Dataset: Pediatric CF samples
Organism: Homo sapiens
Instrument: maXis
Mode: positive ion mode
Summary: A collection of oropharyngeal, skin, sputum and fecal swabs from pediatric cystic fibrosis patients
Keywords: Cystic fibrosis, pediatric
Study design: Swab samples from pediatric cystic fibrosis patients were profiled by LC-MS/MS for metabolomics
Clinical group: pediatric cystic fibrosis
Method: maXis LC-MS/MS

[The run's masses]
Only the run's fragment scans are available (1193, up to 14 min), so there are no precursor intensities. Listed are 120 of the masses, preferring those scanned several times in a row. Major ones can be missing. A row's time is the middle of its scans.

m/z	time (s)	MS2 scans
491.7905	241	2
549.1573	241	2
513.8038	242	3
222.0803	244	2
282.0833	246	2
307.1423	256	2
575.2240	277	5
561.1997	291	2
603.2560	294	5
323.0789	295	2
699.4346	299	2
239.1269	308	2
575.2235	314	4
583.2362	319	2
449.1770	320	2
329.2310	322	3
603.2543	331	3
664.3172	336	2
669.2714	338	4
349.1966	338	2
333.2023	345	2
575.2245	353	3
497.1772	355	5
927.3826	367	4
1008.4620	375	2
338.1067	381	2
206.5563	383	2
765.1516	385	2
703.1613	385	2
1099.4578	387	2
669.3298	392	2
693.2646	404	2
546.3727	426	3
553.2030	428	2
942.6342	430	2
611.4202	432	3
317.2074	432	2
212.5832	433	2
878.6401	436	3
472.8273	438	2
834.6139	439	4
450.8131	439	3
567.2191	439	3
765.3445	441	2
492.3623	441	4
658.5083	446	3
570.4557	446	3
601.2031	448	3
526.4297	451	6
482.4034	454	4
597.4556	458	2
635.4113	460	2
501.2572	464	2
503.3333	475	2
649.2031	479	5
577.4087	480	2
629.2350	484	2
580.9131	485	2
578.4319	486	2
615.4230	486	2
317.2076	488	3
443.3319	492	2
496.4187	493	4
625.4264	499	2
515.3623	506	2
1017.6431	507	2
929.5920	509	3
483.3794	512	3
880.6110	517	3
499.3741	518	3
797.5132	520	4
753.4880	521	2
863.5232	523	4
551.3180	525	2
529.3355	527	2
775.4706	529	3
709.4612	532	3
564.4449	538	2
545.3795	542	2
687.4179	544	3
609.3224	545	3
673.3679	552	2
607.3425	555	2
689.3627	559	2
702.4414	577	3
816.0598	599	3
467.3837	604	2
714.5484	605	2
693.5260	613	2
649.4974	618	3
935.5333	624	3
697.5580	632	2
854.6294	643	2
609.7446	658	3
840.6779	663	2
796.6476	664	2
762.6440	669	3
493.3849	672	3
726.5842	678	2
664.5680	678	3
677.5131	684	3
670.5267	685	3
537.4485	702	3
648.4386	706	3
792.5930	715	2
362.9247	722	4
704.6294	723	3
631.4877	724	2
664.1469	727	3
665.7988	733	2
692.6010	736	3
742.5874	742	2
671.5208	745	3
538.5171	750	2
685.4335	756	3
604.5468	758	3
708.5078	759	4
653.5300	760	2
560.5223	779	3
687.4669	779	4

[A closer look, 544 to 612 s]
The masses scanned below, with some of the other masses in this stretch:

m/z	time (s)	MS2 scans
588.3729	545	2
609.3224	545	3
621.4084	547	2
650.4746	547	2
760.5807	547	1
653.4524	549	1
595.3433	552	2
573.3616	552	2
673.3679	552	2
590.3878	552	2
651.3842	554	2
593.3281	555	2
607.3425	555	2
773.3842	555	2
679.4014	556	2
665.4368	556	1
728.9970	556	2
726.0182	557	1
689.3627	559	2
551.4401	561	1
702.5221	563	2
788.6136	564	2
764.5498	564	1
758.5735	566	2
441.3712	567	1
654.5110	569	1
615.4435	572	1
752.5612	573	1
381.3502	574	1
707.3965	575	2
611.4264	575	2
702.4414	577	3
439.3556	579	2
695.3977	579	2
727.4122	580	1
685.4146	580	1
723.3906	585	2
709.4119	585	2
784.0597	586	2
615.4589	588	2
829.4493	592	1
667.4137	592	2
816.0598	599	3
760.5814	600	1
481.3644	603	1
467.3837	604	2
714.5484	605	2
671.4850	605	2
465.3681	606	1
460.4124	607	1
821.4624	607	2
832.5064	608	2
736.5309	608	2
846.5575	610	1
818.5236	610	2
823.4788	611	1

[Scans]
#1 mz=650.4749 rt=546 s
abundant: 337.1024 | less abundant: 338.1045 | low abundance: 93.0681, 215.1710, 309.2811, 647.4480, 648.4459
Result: Tentative composition C34H69NO8P+. This scan alone may not settle the call.
Assigned peaks:
  337.1024: C13H22O8P+

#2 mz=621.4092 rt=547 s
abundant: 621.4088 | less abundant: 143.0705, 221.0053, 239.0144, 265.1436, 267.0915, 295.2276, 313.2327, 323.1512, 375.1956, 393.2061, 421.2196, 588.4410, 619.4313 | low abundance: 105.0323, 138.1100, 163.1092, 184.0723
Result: Low-mass fragments fit 143.0705 C7H11O3+.

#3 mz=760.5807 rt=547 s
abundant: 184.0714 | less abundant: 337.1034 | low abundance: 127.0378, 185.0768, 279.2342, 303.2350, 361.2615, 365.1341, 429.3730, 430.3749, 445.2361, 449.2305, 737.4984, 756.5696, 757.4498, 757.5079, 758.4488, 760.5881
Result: Composition C42H83NO8P+; not identified further.

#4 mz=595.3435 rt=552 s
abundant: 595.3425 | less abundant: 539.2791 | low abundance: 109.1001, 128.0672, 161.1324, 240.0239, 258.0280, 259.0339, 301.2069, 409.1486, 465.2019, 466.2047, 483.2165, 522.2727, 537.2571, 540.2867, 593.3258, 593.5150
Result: Mass differences fit C4H8 to 539.2791. Low-mass fragments fit 161.1324 C12H17+, 109.1001 C8H13+.

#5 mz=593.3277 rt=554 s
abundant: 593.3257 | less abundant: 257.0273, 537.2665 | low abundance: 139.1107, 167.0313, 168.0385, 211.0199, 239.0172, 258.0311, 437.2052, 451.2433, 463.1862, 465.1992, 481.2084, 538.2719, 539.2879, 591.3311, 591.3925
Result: Mass differences fit C4H8 to 537.2665.

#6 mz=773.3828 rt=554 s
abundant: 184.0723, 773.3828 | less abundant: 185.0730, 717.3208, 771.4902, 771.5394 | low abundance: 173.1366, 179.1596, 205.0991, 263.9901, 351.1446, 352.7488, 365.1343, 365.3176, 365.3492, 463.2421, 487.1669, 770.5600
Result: Mass differences fit C4H8 to 717.3208.

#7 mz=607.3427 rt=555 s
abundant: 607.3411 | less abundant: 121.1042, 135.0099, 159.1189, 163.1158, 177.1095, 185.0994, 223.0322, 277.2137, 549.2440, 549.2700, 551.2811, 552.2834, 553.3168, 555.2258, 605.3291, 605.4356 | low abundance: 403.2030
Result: Mass differences fit C4H8 to 551.2811.

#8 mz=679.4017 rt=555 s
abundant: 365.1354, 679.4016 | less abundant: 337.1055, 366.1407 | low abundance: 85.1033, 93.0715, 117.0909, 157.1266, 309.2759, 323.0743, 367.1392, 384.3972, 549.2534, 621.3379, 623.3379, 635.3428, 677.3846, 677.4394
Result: Mass differences fit C4H8 to 623.3379. Low-mass fragments fit 117.0909 C6H13O2+.

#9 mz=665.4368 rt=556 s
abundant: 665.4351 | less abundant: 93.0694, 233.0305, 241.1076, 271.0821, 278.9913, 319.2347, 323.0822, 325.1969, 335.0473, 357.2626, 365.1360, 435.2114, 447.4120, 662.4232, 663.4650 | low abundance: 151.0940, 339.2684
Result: Low-mass fragments fit 93.0694 C7H9+.

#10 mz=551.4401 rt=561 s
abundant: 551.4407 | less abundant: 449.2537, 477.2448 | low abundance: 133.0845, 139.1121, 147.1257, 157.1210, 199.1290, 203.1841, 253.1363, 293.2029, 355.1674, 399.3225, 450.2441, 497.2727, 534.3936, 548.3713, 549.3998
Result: Low-mass fragments fit 139.1121 C9H15O+.

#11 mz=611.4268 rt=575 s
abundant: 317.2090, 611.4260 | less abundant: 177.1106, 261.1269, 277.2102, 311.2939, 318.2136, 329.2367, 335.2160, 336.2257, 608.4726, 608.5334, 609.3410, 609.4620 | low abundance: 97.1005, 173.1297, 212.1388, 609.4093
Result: Low-mass fragments fit 97.1005 C7H13+.

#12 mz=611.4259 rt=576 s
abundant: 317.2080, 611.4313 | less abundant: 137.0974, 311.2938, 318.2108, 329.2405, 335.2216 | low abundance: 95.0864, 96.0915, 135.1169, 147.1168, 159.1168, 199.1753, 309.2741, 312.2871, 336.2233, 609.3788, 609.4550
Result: Low-mass fragments fit 159.1168 C12H15+, 147.1168 C11H15+, 135.1169 C10H15+.

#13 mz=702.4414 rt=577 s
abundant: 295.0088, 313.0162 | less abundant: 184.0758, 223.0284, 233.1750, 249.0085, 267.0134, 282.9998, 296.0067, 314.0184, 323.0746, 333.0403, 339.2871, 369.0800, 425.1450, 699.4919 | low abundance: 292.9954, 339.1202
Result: No confident match or formula.

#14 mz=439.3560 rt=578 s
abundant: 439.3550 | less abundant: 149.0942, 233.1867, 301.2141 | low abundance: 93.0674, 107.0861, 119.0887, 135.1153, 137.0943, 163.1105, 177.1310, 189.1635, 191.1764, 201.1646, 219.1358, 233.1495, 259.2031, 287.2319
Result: Composition C30H47O2+; not identified further.

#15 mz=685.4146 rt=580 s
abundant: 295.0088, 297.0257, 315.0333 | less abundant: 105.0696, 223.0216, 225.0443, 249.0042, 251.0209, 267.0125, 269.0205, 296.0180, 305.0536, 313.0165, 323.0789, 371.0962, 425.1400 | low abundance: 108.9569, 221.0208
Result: Low-mass fragments fit 105.0696 C8H9+.

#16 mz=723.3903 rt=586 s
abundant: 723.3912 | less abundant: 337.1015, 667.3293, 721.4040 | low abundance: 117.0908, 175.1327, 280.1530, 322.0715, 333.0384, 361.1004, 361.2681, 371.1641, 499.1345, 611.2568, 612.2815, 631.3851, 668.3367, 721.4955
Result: Mass differences fit C4H8 to 667.3293. Low-mass fragments fit 117.0908 C6H13O2+.

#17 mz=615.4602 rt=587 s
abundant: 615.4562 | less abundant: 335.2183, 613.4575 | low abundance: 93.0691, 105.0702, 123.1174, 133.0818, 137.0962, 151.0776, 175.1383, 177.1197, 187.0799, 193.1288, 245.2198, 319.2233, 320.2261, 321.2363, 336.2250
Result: Tentative composition C36H64NaO6+. This scan alone may not settle the call.
Assigned peaks:
  615.4562: C36H64NaO6+ precursor
  335.2183: C18H32NaO4+
  319.2233: C18H32NaO3+
  137.0962: C9H13O+
  123.1174: C9H15+
  105.0702: C8H9+
  93.0691: C7H9+

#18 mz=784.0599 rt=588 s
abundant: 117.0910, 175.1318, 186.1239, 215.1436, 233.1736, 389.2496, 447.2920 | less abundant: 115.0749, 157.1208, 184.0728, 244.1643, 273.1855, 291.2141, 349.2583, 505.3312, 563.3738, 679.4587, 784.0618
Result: Low-mass fragments fit 117.0910 C6H13O2+.

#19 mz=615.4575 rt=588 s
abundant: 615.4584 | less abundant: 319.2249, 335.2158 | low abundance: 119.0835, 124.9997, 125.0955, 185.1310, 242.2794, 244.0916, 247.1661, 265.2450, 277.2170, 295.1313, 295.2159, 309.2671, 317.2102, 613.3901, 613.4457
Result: Tentative composition C36H64NaO6+.

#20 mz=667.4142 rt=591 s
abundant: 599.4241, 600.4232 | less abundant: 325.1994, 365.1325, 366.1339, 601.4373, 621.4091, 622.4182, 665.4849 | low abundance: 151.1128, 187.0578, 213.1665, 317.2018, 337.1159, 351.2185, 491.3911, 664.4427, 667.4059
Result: Tentative composition C38H60NaO8+. This scan alone may not settle the call.
Assigned peaks:
  622.4182: C37H59NaO6+•
  621.4091: C37H58NaO6+ loss of CH2O2
  491.3911: C27H55O7+
  325.1994: C18H29O5+
  187.0578: C6H12NaO5+

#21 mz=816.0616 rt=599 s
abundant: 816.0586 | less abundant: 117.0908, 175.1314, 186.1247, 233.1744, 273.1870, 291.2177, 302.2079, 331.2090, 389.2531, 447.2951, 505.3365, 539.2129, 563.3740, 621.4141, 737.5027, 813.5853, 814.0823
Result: Low-mass fragments fit 117.0908 C6H13O2+.

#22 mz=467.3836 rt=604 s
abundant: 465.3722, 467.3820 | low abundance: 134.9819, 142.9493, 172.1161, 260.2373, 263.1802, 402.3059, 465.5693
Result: Tentative composition C30H52NaO2+. This scan alone may not settle the call.

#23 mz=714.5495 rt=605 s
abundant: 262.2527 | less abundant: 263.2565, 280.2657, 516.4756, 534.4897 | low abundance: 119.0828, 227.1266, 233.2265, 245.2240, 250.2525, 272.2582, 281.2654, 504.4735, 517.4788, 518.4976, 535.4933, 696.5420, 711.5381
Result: Tentatively the lipid HexCer 34:2;O3 (C40H75NO9, [M+H]+).
Assigned peaks:
  696.5420: C40H74NO8+ loss of H2O
  516.4756: C34H62NO2+
  504.4735: C33H62NO2+
  272.2582: C16H34NO2+
  262.2527: C18H32N+
  250.2525: C17H32N+
  233.2265: C17H29+

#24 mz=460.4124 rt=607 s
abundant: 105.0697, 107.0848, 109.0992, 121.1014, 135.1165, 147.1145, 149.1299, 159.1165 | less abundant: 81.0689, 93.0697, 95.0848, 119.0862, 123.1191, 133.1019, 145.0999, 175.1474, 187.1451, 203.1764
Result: C30H54NO2+; most likely C30H50O2 as [M+NH4]+. No structure assigned. This scan alone may not settle the call.
Assigned peaks:
  175.1474: C13H19+
  159.1165: C12H15+
  145.0999: C11H13+
  135.1165: C10H15+
  121.1014: C9H13+
  107.0848: C8H11+
  105.0697: C8H9+
  95.0848: C7H11+
  93.0697: C7H9+
  81.0689: C6H9+

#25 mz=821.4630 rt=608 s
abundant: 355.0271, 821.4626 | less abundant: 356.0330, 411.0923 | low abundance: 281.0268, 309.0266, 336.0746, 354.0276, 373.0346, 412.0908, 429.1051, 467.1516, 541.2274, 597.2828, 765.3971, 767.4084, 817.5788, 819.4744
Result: Tentative composition C42H70NaO14+. This scan alone may not settle the call.
Assigned peaks:
  821.4626: C42H70NaO14+ precursor
  765.3971: C38H62NaO14+ loss of C4H8
  541.2274: C26H37O12+
  411.0923: C18H19O11+
  281.0268: C10H10NaO8+

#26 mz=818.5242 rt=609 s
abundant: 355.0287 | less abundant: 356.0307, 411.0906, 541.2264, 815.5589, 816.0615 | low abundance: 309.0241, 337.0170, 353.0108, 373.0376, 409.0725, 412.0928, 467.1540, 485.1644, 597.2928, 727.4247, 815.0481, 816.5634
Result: Tentative composition C42H76NO14+. This ion alone may not settle the call.
Assigned peaks:
  411.0906: C18H19O11+
  373.0376: C14H13O12+
  355.0287: C14H11O11+
  337.0170: C14H9O10+

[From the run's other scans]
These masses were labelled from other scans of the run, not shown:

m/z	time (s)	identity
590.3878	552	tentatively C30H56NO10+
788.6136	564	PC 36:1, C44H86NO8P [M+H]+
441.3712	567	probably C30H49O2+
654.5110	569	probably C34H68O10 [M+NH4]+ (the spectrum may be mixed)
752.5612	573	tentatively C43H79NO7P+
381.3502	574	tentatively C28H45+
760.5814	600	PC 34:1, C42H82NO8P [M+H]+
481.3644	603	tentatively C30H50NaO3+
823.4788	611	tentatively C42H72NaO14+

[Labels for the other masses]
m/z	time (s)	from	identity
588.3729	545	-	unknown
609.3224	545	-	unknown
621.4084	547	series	likely an ethoxylated polymer, in a series 44.026 Da apart in neutral mass
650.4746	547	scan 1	tentatively C34H69NO8P+
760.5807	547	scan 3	probably C42H83NO8P+
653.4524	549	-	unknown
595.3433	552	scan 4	unknown
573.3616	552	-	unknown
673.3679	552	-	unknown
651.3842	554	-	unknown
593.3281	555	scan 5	unknown
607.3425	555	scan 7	unknown
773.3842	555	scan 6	unknown
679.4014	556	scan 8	unknown
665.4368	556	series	likely an ethoxylated polymer, in a series 44.026 Da apart in neutral mass
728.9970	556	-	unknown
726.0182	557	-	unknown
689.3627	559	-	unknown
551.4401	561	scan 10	unknown
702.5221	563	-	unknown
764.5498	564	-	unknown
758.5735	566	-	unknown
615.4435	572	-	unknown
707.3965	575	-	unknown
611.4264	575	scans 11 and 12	unknown
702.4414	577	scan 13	unknown
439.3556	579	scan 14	probably C30H47O2+
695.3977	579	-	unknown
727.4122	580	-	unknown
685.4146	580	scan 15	unknown
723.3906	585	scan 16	unknown
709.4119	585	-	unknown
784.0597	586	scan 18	unknown
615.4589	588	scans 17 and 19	tentatively C36H64NaO6+
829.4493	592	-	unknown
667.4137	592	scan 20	tentatively C38H60NaO8+
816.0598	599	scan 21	unknown
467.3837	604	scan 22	tentatively C30H52NaO2+
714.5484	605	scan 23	tentatively HexCer 34:2;O3, C40H75NO9 [M+H]+
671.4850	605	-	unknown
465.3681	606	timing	probably [M+Na]+ of the molecule that gives 460.4124 (C30H50O2)
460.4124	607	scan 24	probably C30H50O2 [M+NH4]+
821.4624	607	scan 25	tentatively C42H70NaO14+
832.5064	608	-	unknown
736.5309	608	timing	probably [M+Na]+ of the molecule that gives 714.5484 (tentatively HexCer 34:2;O3)
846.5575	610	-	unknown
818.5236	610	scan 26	tentatively C42H76NO14+

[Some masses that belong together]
- At 605 s, 2 masses probably come from one molecule, tentatively HexCer 34:2;O3 (C40H75NO9): 714.5484 [M+H]+ and 736.5309 [M+Na]+.
- At 607 s, 2 masses probably come from one molecule, C30H50O2: 460.4124 [M+NH4]+ and 465.3681 [M+Na]+.